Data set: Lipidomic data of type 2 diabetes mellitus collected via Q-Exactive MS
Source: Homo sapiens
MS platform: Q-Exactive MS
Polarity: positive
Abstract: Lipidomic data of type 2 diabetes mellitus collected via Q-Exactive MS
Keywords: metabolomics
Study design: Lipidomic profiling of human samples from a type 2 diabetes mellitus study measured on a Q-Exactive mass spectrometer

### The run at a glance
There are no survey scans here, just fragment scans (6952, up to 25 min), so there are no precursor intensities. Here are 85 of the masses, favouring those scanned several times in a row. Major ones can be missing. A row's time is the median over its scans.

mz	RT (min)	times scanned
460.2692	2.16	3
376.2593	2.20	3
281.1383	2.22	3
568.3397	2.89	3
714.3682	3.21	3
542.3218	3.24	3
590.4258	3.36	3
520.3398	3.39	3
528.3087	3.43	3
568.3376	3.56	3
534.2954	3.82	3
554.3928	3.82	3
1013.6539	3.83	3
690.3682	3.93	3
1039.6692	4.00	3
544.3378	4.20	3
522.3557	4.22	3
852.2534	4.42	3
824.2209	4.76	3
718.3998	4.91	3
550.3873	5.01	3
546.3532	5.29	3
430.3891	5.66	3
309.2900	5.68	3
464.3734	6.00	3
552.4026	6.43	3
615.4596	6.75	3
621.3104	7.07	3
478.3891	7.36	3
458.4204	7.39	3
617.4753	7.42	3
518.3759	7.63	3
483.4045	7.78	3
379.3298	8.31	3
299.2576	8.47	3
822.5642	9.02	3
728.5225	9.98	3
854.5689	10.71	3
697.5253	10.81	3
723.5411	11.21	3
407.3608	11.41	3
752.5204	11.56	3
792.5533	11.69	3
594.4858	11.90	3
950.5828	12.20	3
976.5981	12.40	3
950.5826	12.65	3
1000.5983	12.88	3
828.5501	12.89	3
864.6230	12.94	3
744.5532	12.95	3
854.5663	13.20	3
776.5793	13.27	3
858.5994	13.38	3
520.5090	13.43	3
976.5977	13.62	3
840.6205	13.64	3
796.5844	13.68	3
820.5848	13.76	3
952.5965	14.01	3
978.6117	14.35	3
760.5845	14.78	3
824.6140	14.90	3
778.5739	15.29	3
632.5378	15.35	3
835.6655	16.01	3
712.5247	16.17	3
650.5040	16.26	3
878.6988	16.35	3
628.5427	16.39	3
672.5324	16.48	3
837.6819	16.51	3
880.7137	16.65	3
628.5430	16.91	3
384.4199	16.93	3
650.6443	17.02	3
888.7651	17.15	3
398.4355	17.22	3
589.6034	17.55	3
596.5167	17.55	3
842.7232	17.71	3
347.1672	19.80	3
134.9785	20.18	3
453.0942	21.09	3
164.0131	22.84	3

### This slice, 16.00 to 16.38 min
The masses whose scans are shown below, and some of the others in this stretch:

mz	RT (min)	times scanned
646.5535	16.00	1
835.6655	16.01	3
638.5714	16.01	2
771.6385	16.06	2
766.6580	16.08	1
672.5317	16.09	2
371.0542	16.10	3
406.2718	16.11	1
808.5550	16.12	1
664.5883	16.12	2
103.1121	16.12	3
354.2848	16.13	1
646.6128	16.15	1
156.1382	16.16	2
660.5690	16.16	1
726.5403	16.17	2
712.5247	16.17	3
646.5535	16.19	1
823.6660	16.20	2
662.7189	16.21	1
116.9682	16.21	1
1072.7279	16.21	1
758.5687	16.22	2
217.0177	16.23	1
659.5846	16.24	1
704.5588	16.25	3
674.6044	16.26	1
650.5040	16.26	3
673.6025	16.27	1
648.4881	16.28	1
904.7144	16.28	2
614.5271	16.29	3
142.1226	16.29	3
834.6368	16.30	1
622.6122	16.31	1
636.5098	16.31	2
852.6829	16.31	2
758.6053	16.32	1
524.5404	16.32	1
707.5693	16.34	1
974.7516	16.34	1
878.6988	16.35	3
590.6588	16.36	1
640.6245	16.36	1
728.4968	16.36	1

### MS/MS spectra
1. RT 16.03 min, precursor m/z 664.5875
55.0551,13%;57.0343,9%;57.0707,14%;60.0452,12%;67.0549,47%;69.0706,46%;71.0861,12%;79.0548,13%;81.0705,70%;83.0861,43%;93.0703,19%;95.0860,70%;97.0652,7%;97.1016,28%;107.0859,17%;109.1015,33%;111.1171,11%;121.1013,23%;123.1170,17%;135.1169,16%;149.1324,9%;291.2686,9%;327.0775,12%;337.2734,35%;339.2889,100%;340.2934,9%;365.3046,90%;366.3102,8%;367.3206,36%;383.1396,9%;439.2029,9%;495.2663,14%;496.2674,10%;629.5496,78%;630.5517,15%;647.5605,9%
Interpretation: Ion formula C41H78NO5+; adduct and structure open. Class: Glycerolipids.
Fragment ions:
55.0551: C4H7+
57.0343: C3H5O+
57.0707: C4H9+
67.0549: C5H7+
69.0706: C5H9+
71.0861: C5H11+
79.0548: C6H7+
81.0705: C6H9+
83.0861: C6H11+
93.0703: C7H9+
95.0860: C7H11+
97.0652: C6H9O+
97.1016: C7H13+
107.0859: C8H11+
109.1015: C8H13+
111.1171: C8H15+
121.1013: C9H13+
123.1170: C9H15+
135.1169: C10H15+
149.1324: C11H17+
291.2686: C20H35O+
367.3206: C23H43O3+

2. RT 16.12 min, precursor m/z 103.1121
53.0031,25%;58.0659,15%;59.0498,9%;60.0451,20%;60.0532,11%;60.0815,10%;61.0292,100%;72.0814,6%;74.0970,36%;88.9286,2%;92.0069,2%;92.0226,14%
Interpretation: By mass alone: 74.0970 C4H12N+, 72.0814 C4H10N+, 60.0815 C3H10N+, 59.0498 C3H7O+. Formula: undetermined. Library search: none.

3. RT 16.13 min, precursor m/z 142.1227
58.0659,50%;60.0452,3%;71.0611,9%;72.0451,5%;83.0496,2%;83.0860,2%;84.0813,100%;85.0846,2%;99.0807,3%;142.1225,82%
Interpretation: Ion C8H16NO+, likely [M+H]+ of C8H15NO; structure open.
Fragment ions:
58.0659: C3H8N+
72.0451: C3H6NO+
84.0813: C5H10N+
142.1225: precursor

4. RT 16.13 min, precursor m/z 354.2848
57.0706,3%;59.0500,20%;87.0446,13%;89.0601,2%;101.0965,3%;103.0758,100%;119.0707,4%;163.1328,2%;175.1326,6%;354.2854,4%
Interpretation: Ion C17H40NO6+, likely [M+NH4]+ of C17H36O6; structure open. Class: Organooxygen compounds.
Possible structures for C17H36O6 [M+NH4]+ (probability):
CCCCOCCOCCOCOCCOCCOCCCC (0.42)
something else (0.58)
Fragment ions:
59.0500: C3H7O+
87.0446: C4H7O2+
103.0758: C5H11O2+
119.0707: C5H11O3+
175.1326: C9H19O3+
354.2854: precursor

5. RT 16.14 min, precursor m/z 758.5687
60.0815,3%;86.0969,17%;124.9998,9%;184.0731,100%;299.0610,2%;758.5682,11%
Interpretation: [M+H]+ of PC 34:2, C42H80NO8P (rule-based lipid annotation).
Fragment ions:
86.0969: C5H12N+
124.9998: C2H6O4P+
184.0731: C5H15NO4P+
758.5682: precursor

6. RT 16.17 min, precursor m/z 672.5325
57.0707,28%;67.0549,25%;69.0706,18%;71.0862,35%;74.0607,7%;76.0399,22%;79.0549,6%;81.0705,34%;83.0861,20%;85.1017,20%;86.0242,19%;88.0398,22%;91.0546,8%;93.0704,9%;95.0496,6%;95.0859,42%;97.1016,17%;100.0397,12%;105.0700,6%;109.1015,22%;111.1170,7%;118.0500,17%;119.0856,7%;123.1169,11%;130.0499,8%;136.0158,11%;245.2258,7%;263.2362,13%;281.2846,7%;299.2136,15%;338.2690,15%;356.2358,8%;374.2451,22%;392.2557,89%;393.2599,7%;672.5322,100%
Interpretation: By mass alone: 130.0499 C5H8NO3+, 123.1169 C9H15+, 119.0856 C9H11+, 118.0500 C4H8NO3+, 111.1170 C8H15+, 109.1015 C8H13+, 105.0700 C8H9+, 100.0397 C4H6NO2+, 97.1016 C7H13+, 95.0859 C7H11+, 95.0496 C6H7O+, 93.0704 C7H9+, 91.0546 C7H7+, 88.0398 C3H6NO2+, 86.0242 C3H4NO2+, 85.1017 C6H13+, 83.0861 C6H11+, 81.0705 C6H9+, 79.0549 C6H7+, 76.0399 C2H6NO2+, 74.0607 C3H8NO+, 71.0862 C5H11+, 69.0706 C5H9+, 67.0549 C5H7+. Formula: undetermined. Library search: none.

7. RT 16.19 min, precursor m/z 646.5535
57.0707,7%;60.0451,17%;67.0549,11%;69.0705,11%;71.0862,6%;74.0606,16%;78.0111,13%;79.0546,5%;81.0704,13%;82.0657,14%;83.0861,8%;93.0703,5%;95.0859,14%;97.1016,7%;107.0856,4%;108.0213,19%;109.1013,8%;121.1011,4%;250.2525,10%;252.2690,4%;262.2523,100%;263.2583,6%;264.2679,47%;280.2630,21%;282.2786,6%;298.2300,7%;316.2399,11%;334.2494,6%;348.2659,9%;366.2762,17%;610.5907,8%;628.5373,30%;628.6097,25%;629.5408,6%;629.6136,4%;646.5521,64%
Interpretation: By mass alone: 109.1013 C8H13+, 97.1016 C7H13+, 95.0859 C7H11+, 93.0703 C7H9+, 83.0861 C6H11+, 82.0657 C5H8N+, 81.0704 C6H9+, 79.0546 C6H7+, 74.0606 C3H8NO+, 71.0862 C5H11+, 69.0705 C5H9+, 67.0549 C5H7+, 60.0451 C2H6NO+. Formula: undetermined. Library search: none.

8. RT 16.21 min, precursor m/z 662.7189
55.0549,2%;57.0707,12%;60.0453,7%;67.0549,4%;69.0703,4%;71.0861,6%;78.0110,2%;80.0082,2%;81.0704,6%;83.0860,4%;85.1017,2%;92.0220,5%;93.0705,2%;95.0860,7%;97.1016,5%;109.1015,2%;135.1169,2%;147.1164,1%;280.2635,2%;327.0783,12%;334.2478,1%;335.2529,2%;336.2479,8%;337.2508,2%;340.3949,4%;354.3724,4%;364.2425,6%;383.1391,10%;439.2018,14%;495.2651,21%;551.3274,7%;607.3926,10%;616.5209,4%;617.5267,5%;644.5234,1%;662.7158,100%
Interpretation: By mass alone: 135.1169 C10H15+, 109.1015 C8H13+, 97.1016 C7H13+, 95.0860 C7H11+, 93.0705 C7H9+, 85.1017 C6H13+, 83.0860 C6H11+, 81.0704 C6H9+, 71.0861 C5H11+, 69.0703 C5H9+, 67.0549 C5H7+, 55.0549 C4H7+. Formula: undetermined. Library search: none.

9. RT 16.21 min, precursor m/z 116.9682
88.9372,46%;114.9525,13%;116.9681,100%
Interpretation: Likely inorganic or metal-containing ion.

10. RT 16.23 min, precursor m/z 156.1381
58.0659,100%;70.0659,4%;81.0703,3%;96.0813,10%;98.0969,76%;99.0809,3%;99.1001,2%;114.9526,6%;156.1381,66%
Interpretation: [M+H]+ of C9H17NO; best candidate, uncertain: Triacetonamine, CC1(C)CC(=O)CC(C)(C)N1.
Possible structures for C9H17NO [M+H]+ (probability):
Triacetonamine, CC1(C)CC(=O)CC(C)(C)N1 (0.66)
something else (0.34)
Fragment ions:
58.0659: C3H8N+
70.0659: C4H8N+
96.0813: C6H10N+
98.0969: C6H12N+
156.1381: precursor

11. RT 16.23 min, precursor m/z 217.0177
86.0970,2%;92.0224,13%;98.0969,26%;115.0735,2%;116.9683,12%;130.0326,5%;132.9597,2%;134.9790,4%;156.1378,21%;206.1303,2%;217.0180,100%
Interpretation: Formula: undetermined. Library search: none.

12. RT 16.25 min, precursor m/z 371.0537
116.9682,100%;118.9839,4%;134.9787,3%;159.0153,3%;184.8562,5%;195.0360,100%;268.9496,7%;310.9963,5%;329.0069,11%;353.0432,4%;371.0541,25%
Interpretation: Likely metal adduct ion.

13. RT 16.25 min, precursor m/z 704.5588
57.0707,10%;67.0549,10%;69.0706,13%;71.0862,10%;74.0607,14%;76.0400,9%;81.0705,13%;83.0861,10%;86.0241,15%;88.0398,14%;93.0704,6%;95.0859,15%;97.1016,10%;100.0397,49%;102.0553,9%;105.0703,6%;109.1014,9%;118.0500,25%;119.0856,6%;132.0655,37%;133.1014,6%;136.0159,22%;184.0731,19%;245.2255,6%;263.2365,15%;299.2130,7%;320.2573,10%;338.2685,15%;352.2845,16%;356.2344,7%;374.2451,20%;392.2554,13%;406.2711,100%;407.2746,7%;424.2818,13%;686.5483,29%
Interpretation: By mass alone: 133.1014 C10H13+, 132.0655 C5H10NO3+, 119.0856 C9H11+, 118.0500 C4H8NO3+, 109.1014 C8H13+, 105.0703 C8H9+, 102.0553 C4H8NO2+, 100.0397 C4H6NO2+, 97.1016 C7H13+, 95.0859 C7H11+, 93.0704 C7H9+, 88.0398 C3H6NO2+, 86.0241 C3H4NO2+, 83.0861 C6H11+, 81.0705 C6H9+, 76.0400 C2H6NO2+, 74.0607 C3H8NO+, 71.0862 C5H11+, 69.0706 C5H9+, 67.0549 C5H7+. Formula candidates: C41H74N3O6+, score 0.18. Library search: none.

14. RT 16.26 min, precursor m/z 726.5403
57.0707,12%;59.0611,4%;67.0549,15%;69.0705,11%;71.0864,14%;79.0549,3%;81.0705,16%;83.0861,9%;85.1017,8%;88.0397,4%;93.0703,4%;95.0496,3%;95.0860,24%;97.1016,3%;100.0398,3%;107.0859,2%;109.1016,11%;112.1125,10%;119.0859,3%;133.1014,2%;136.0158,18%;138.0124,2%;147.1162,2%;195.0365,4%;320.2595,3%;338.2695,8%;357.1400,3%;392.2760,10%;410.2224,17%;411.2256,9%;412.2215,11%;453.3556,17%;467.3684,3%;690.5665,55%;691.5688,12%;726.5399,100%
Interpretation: Mass differences fit HCl to 690.5665. By mass alone: 112.1125 C7H14N+, 109.1016 C8H13+, 100.0398 C4H6NO2+, 97.1016 C7H13+, 95.0860 C7H11+, 95.0496 C6H7O+, 93.0703 C7H9+, 88.0397 C3H6NO2+, 85.1017 C6H13+, 83.0861 C6H11+, 81.0705 C6H9+, 79.0549 C6H7+, 69.0705 C5H9+, 67.0549 C5H7+, 59.0611 C2H7N2+. Formula: undetermined. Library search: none.

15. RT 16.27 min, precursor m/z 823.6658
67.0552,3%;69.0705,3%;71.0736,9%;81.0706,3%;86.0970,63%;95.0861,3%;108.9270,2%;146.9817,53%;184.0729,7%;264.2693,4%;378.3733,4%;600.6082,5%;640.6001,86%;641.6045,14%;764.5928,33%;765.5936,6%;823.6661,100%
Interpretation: Ion formula C46H93N2NaO6P+; adduct and structure open. Class: Sphingolipids.
Fragment ions:
86.0970: C5H12N+
146.9817: C2H5NaO4P+
264.2693: C18H34N+
378.3733: C25H48NO+
764.5928: C43H84NNaO6P+
823.6661: precursor

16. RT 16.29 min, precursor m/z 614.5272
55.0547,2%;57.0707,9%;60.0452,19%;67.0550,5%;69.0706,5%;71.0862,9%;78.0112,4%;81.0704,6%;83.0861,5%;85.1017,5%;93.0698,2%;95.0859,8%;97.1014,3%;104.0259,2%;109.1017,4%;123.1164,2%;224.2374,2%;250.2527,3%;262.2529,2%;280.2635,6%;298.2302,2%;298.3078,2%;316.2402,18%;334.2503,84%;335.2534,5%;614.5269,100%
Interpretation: Best ion formula, uncertain: C38H73KNO2+. Another ion of the same compound would help confirm this.

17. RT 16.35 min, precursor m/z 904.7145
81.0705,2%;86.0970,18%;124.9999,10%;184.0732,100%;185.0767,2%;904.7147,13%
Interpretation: Ion C54H99NO7P+, likely [M+H]+ of C54H98NO7P; structure open.
Fragment ions:
86.0970: C5H12N+
124.9999: C2H6O4P+
184.0732: C5H15NO4P+
904.7147: precursor

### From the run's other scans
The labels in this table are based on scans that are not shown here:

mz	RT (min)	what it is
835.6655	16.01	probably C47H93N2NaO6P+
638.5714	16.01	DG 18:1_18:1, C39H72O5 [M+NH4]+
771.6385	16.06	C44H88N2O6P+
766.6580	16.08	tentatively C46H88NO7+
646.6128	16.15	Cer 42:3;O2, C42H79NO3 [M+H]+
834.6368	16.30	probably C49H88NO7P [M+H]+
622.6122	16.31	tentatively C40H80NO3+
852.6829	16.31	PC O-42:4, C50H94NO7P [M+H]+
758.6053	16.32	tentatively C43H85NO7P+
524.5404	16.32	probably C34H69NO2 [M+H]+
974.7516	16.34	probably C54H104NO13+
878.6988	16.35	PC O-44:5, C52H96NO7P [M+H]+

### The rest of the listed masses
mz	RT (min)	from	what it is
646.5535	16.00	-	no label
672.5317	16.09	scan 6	no label
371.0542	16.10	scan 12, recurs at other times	probably a metal adduct ion (perhaps background, or a peak's tail)
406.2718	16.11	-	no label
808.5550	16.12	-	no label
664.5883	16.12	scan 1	C41H78NO5+
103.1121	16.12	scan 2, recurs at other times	no label (perhaps background, or a peak's tail)
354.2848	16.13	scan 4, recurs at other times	probably C17H36O6 [M+NH4]+ (perhaps background, or a peak's tail)
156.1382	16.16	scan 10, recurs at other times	tentatively Triacetonamine, C9H17NO [M+H]+, usually a lab contaminant (perhaps background, or a peak's tail)
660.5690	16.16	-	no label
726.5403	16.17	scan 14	no label
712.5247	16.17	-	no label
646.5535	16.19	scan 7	no label
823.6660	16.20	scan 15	C46H93N2NaO6P+
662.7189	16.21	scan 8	no label
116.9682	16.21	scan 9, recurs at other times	probably an inorganic or metal-containing ion (perhaps background, or a peak's tail)
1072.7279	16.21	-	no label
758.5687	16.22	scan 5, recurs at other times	PC 34:2, C42H80NO8P [M+H]+ (perhaps background, or a peak's tail)
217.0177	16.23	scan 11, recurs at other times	no label (perhaps background, or a peak's tail)
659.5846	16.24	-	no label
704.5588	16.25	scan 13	no label
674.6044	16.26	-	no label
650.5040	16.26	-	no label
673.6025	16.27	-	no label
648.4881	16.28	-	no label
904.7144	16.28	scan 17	probably C54H98NO7P [M+H]+
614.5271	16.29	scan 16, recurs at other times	tentatively C38H73KNO2+ (perhaps background, or a peak's tail)
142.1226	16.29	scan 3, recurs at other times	probably C8H15NO [M+H]+ (perhaps background, or a peak's tail)
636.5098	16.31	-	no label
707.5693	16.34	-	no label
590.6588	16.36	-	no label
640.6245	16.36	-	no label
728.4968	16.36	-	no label